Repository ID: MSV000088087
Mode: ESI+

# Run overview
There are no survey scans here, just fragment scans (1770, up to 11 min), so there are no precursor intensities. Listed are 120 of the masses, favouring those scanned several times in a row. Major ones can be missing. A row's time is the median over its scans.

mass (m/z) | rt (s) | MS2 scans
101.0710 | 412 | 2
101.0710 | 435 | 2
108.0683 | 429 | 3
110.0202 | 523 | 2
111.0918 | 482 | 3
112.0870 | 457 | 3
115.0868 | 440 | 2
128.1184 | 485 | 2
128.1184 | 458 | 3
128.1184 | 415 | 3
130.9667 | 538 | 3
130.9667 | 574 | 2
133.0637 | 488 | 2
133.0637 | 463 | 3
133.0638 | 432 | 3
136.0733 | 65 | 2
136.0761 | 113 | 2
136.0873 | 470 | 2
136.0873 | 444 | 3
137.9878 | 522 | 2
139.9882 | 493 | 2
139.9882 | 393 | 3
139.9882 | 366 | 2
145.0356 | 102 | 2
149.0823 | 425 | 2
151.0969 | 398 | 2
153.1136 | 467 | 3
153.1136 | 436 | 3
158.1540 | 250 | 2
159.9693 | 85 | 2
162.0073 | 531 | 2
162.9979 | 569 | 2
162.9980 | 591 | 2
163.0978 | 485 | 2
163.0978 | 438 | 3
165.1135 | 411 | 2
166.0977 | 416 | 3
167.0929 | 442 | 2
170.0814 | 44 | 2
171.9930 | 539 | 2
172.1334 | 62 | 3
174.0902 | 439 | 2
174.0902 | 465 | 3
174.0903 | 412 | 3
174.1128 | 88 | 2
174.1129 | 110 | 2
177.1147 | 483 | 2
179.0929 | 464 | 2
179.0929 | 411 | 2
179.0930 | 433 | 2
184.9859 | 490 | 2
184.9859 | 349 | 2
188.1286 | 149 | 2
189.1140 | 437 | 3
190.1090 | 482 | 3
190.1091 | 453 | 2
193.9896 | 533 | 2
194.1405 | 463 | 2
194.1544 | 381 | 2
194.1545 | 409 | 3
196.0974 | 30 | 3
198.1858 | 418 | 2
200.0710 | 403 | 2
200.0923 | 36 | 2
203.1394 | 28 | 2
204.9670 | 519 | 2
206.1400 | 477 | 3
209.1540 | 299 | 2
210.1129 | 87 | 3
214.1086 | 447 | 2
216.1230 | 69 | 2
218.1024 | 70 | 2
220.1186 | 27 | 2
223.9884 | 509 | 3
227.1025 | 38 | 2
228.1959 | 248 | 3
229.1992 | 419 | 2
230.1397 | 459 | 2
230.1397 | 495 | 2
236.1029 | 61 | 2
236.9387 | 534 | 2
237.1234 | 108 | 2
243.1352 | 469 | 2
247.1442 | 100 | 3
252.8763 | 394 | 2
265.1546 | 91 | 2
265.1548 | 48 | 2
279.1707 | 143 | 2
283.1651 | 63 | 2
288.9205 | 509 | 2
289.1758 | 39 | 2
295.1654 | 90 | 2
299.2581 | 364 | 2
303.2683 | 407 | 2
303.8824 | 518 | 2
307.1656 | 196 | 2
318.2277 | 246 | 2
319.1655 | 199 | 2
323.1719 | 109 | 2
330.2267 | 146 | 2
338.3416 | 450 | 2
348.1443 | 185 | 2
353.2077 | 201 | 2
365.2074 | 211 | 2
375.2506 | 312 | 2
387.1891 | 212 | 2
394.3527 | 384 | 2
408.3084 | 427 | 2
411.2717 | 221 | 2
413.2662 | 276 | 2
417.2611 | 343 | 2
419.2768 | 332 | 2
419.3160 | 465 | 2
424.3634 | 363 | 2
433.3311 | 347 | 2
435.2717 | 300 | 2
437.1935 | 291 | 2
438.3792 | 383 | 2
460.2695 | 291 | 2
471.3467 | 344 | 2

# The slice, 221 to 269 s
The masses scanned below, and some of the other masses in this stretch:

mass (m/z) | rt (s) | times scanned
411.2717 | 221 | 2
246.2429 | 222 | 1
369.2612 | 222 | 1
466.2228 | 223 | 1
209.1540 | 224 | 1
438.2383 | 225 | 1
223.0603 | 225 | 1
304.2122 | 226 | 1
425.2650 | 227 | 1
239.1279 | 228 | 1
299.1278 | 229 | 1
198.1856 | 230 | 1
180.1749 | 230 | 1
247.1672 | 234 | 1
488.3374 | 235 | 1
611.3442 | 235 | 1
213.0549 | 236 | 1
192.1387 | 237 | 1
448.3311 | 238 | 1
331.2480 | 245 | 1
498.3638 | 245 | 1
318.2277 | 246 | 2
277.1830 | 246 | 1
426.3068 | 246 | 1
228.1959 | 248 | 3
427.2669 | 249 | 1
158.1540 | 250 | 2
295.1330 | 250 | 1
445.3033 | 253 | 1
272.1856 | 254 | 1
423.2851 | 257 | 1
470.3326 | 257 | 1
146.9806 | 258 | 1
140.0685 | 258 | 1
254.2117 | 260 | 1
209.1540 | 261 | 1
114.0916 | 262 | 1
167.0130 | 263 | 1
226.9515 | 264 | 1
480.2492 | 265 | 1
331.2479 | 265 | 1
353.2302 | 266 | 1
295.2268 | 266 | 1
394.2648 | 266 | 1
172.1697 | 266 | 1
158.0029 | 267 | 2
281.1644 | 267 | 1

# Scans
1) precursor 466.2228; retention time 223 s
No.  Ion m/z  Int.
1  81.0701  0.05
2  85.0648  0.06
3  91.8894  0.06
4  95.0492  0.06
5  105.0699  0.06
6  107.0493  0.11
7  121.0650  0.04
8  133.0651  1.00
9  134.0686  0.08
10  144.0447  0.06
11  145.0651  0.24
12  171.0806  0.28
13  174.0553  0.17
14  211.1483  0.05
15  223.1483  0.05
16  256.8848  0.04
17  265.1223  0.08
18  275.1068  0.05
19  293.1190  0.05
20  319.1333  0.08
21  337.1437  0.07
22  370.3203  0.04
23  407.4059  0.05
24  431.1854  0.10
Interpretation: C27H32NO6+; most likely C27H31NO6 as [M+H]+. No structure assigned.
Peak formulas, by exact mass: 81.0701 = C6H9+; 85.0648 = C5H9O+; 95.0492 = C6H7O+; 105.0699 = C8H9+; 107.0493 = C7H7O+; 121.0650 = C8H9O+; 133.0651 = C9H9O+; 144.0447 = C9H6NO+; 145.0651 = C10H9O+; 171.0806 = C12H11O+; 174.0553 = C10H8NO2+; 211.1483 = C16H19+; 223.1483 = C17H19+; 265.1223 = C18H17O2+; 275.1068 = C19H15O2+ loss of C8H17NO4; 319.1333 = C21H19O3+ loss of C6H13NO3; 337.1437 = C21H21O4+ loss of C6H11NO2; 431.1854 = C27H27O5+ loss of H2O + NH3

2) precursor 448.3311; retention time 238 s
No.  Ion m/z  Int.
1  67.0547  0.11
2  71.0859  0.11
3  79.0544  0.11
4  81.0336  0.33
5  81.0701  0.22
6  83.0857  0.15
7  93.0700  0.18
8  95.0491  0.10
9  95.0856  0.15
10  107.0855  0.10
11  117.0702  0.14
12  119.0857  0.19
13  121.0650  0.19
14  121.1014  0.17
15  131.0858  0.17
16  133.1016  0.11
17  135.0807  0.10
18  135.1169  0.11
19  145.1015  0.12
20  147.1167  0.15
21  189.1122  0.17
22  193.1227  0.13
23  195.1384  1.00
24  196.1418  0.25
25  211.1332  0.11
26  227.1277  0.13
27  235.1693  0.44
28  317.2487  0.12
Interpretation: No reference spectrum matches. No formula scored well. Fragments with one fitting formula: 147.1167 C11H15+, 145.1015 C11H13+, 135.1169 C10H15+, 135.0807 C9H11O+, 133.1016 C10H13+, 131.0858 C10H11+, 121.1014 C9H13+, 121.0650 C8H9O+, 119.0857 C9H11+, 117.0702 C9H9+, 107.0855 C8H11+, 95.0856 C7H11+, 95.0491 C6H7O+, 93.0700 C7H9+, 83.0857 C6H11+, 81.0701 C6H9+, 81.0336 C5H5O+, 79.0544 C6H7+, 71.0859 C5H11+, 67.0547 C5H7+.

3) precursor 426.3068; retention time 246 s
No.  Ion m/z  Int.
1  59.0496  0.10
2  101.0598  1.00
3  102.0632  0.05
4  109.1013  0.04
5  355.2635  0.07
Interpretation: C20H44NO8+; most likely C20H40O8 as [M+NH4]+. No structure assigned. Class: Carboxylic acids and derivatives.
Peak formulas, by exact mass: 59.0496 = C3H7O+; 101.0598 = C5H9O2+; 109.1013 = C8H13+
Ranked candidates for C20H40O8 [M+NH4]+: CC(=O)OCC(C)OCC(C)OCC(C)OCC(C)OCC(C)OCC(C)O (in silico) (0.11); CC(=O)OC(C)COC(C)COC(C)COC(C)COC(C)COC(C)CO (in silico) (0.03); something else (0.86)

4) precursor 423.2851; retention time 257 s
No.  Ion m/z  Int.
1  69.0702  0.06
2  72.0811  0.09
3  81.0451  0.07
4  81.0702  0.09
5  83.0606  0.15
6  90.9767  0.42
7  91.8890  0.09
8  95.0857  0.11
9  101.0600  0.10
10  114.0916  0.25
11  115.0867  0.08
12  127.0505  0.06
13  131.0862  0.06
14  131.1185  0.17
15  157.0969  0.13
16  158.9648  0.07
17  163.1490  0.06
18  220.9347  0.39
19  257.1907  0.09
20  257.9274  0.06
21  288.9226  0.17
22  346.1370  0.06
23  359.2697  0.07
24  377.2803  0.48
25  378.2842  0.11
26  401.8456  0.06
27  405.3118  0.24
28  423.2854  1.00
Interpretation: Best ion formula, uncertain: C23H39N2O5+.
Peak formulas, by exact mass: 69.0702 = C5H9+; 72.0811 = C4H10N+; 81.0451 = C4H5N2+; 81.0702 = C6H9+; 83.0606 = C4H7N2+; 95.0857 = C7H11+; 101.0600 = C5H9O2+; 114.0916 = C6H12NO+; 115.0867 = C5H11N2O+; 127.0505 = C5H7N2O2+; 131.0862 = C10H11+; 131.1185 = C6H15N2O+; 157.0969 = C7H13N2O2+; 163.1490 = C12H19+; 257.1907 = C18H25O+ loss of C5H14N2O4; 359.2697 = C22H35N2O2+ loss of CH2O2 + H2O; 377.2803 = C22H37N2O3+ loss of CH2O2; 423.2854 = C23H39N2O5+ precursor

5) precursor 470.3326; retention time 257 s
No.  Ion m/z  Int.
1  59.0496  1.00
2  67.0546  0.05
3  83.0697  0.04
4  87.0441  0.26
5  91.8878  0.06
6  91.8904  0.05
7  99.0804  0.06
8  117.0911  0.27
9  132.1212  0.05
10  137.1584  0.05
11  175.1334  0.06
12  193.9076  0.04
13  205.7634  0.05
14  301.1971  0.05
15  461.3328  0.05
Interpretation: Best ion formula, uncertain: C22H48NO9+.
Peak formulas, by exact mass: 59.0496 = C3H7O+; 67.0546 = C5H7+; 87.0441 = C4H7O2+; 99.0804 = C6H11O+; 117.0911 = C6H13O2+; 175.1334 = C9H19O3+

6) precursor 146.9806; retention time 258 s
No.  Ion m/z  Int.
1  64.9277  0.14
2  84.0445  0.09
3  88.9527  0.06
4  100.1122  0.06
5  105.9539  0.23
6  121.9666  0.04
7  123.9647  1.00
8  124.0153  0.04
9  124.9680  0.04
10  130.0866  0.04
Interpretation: Likely inorganic or metal-containing ion.

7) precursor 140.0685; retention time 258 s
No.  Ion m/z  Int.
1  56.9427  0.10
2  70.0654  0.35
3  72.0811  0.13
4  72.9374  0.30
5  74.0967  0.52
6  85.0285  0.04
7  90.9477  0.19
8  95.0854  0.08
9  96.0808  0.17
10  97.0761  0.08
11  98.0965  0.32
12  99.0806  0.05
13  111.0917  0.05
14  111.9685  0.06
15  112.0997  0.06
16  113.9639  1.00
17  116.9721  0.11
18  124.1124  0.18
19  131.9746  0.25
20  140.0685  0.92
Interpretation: Best ion formula, uncertain: C5H11NNaO2+. The call may need more than this one scan. Some main peaks are unassigned, so the spectrum may be mixed.

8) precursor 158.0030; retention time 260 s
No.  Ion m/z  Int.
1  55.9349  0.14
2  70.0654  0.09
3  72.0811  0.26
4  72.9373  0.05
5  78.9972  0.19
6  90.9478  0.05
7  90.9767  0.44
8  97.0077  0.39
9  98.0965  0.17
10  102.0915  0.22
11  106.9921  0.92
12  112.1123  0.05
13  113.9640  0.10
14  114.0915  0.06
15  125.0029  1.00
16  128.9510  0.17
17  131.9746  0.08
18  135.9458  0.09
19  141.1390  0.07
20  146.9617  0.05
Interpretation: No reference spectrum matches. No formula scored well.

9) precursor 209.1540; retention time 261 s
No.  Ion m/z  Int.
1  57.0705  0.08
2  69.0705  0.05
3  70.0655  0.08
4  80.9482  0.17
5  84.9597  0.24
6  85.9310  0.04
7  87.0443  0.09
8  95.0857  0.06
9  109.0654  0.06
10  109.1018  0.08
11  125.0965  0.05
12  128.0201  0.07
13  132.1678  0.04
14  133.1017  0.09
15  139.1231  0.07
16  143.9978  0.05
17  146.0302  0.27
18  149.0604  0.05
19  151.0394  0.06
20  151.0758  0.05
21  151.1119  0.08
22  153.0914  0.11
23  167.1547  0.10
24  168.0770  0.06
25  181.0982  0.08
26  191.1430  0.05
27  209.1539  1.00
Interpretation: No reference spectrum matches. No formula scored well. Precursor loses H2O to 191.1430, C4H8 to 153.0914. Fragments with one fitting formula: 167.1547 C10H19N2+, 153.0914 C9H13O2+, 151.1119 C10H15O+, 151.0758 C9H11O2+, 139.1231 C8H15N2+, 133.1017 C10H13+, 125.0965 C8H13O+, 109.1018 C8H13+, 109.0654 C7H9O+, 95.0857 C7H11+, 87.0443 C4H7O2+, 69.0705 C5H9+, 57.0705 C4H9+.

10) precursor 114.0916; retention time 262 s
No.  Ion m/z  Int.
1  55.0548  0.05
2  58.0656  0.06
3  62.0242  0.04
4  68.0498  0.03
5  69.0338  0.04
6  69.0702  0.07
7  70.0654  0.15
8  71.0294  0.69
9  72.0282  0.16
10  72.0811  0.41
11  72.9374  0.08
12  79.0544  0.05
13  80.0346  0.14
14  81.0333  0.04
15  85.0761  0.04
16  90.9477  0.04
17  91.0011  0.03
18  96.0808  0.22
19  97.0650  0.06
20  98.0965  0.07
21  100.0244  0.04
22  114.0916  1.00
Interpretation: C6H12NO+; most likely C6H11NO as [M+H]+. No structure assigned.

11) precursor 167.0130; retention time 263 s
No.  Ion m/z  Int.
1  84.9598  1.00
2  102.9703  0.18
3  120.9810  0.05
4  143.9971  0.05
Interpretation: Likely inorganic or metal-containing ion.

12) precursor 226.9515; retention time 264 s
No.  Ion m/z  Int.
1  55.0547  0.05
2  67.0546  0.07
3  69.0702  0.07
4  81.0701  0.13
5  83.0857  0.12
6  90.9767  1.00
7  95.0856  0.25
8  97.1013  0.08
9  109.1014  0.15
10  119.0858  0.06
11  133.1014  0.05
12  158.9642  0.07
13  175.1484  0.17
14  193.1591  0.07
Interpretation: Likely salt cluster ion.

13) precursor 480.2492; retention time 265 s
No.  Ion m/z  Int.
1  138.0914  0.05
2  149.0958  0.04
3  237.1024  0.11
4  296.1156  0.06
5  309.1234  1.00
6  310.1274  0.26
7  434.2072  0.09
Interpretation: Best ion formula, uncertain: C27H34N3O5+.
Peak formulas, by exact mass: 138.0914 = C8H12NO+; 149.0958 = C10H13O+; 237.1024 = C15H13N2O+; 309.1234 = C18H17N2O3+ loss of C9H17NO2; 434.2072 = C25H28N3O4+ loss of C2H6O

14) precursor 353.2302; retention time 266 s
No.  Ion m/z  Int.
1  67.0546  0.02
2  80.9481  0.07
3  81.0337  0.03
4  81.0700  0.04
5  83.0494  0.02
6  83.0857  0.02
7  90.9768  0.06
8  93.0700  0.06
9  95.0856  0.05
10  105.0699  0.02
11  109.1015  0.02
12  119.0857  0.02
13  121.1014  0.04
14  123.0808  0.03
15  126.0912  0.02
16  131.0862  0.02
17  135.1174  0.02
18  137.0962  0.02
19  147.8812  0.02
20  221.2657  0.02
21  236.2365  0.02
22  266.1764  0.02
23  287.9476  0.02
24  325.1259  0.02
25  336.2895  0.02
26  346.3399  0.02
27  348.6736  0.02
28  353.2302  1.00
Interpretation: Best ion formula, uncertain: C18H34NaO5+. A better scan would help confirm this.
Peak formulas, by exact mass: 67.0546 = C5H7+; 81.0337 = C5H5O+; 81.0700 = C6H9+; 83.0494 = C5H7O+; 83.0857 = C6H11+; 93.0700 = C7H9+; 95.0856 = C7H11+; 105.0699 = C8H9+; 109.1015 = C8H13+; 119.0857 = C9H11+; 121.1014 = C9H13+; 123.0808 = C8H11O+; 131.0862 = C10H11+; 135.1174 = C10H15+; 137.0962 = C9H13O+; 353.2302 = C18H34NaO5+ precursor

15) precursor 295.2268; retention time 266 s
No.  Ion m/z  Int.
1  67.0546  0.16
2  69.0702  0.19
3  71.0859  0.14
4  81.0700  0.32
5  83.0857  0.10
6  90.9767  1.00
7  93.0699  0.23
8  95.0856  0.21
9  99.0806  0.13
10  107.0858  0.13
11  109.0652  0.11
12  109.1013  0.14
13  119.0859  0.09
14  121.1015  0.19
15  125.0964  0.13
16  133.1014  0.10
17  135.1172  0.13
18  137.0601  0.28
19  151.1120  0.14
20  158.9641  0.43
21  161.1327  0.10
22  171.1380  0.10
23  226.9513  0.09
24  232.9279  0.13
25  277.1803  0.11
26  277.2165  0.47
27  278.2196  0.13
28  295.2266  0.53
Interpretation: C18H31O3+; most likely C18H30O3 as [M+H]+. No structure assigned.
Peak formulas, by exact mass: 67.0546 = C5H7+; 69.0702 = C5H9+; 71.0859 = C5H11+; 81.0700 = C6H9+; 83.0857 = C6H11+; 93.0699 = C7H9+; 95.0856 = C7H11+; 99.0806 = C6H11O+ loss of C12H20O2; 107.0858 = C8H11+ loss of C10H20O3; 109.0652 = C7H9O+ loss of C11H22O2; 109.1013 = C8H13+ loss of C10H18O3; 119.0859 = C9H11+ loss of C9H20O3; 121.1015 = C9H13+ loss of C9H18O3; 125.0964 = C8H13O+ loss of C10H18O2; 133.1014 = C10H13+ loss of C8H18O3; 135.1172 = C10H15+ loss of C8H16O3; 137.0601 = C8H9O2+ loss of C10H22O; 151.1120 = C10H15O+ loss of C8H16O2; 161.1327 = C12H17+ loss of C6H14O3; 171.1380 = C10H19O2+ loss of C8H12O; 277.2165 = C18H29O2+ loss of H2O; 295.2266 = C18H31O3+ precursor

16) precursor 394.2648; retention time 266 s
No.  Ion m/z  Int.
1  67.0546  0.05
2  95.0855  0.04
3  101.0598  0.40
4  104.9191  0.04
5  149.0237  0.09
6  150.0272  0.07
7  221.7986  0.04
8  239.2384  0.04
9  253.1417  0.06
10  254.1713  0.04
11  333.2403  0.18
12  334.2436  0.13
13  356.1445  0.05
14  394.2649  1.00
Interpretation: C21H38NaO5+; most likely C21H38O5 as [M+Na]+. No structure assigned. What was isolated is the M+1 isotope of that ion.

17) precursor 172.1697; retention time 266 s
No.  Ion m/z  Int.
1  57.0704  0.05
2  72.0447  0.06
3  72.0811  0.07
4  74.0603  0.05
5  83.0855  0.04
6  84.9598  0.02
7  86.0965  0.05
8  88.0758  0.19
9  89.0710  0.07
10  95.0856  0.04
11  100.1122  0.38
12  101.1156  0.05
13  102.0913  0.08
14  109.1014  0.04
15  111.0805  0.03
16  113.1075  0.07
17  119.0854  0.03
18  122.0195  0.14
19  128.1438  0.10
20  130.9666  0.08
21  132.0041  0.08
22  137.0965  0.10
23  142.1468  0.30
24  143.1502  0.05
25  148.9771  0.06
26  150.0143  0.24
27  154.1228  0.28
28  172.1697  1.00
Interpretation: C10H22NO+; most likely C10H21NO as [M+H]+. No structure assigned.

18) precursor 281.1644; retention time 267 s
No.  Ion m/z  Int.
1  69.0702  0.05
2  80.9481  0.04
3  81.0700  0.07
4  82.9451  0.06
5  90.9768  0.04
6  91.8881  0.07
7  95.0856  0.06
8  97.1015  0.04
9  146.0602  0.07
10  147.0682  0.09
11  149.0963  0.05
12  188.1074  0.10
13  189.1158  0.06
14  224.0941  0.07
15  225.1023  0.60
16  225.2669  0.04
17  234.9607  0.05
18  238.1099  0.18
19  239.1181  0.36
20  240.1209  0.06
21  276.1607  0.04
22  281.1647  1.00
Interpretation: Best ion formula, uncertain: C18H21N2O+.
Peak formulas, by exact mass: 69.0702 = C5H9+; 81.0700 = C6H9+; 95.0856 = C7H11+ loss of C11H10N2O; 97.1015 = C7H13+ loss of C11H8N2O; 146.0602 = C9H8NO+ loss of C9H13N; 147.0682 = C9H9NO+•; 149.0963 = C10H13O+ loss of C8H8N2; 188.1074 = C12H14NO+ loss of C6H7N; 189.1158 = C12H15NO+•; 224.0941 = C14H12N2O+•; 225.1023 = C14H13N2O+ loss of C4H8; 238.1099 = C15H14N2O+•; 239.1181 = C15H15N2O+ loss of C3H6; 281.1647 = C18H21N2O+ precursor

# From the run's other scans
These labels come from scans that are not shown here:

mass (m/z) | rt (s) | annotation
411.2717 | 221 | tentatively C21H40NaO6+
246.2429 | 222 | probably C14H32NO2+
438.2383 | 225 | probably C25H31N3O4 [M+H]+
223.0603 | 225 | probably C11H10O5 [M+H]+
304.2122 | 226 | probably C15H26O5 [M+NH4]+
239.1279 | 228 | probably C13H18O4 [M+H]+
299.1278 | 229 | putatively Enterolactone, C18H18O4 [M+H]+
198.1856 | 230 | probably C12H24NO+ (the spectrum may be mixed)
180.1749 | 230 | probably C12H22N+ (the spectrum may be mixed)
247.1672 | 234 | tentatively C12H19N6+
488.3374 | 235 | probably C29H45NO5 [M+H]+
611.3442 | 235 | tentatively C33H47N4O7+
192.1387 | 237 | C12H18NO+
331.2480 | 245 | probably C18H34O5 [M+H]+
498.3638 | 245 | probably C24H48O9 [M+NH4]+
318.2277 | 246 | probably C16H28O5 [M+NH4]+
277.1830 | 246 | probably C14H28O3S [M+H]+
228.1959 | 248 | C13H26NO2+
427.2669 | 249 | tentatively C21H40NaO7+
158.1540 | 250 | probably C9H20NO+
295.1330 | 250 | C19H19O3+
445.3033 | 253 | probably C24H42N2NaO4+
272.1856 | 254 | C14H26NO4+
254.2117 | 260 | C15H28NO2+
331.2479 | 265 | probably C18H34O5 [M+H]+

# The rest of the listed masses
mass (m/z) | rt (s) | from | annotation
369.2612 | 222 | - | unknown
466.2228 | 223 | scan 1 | probably C27H31NO6 [M+H]+
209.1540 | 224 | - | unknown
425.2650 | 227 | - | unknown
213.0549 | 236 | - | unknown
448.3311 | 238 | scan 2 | unknown
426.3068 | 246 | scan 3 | probably C20H40O8 [M+NH4]+
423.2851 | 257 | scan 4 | tentatively C23H39N2O5+
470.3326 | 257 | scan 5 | tentatively C22H48NO9+
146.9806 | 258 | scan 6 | probably an inorganic or metal-containing ion
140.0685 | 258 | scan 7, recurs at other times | tentatively C5H11NNaO2+ (the spectrum may be mixed) (perhaps background, or a peak's tail)
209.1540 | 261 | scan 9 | unknown
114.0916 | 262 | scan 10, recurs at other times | probably C6H11NO [M+H]+ (perhaps background, or a peak's tail)
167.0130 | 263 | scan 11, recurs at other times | probably an inorganic or metal-containing ion (perhaps background, or a peak's tail)
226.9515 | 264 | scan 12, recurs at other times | probably a salt cluster ion (perhaps background, or a peak's tail)
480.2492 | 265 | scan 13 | tentatively C27H34N3O5+
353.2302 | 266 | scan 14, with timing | probably [M+Na]+ of the molecule that gives 331.2479 (C18H34O5)
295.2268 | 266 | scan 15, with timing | probably [M+H-2H2O]+ of the molecule that gives 331.2479 (C18H34O5)
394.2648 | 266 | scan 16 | perhaps an isotope peak of C21H38NaO5+
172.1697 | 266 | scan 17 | probably C10H21NO [M+H]+
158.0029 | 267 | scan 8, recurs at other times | unknown (perhaps background, or a peak's tail)
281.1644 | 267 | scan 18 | tentatively C18H21N2O+

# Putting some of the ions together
- At 265 s, 3 masses probably come from one molecule, C18H34O5: 331.2479 [M+H]+, 353.2302 [M+Na]+ and 295.2268 [M+H-2H2O]+.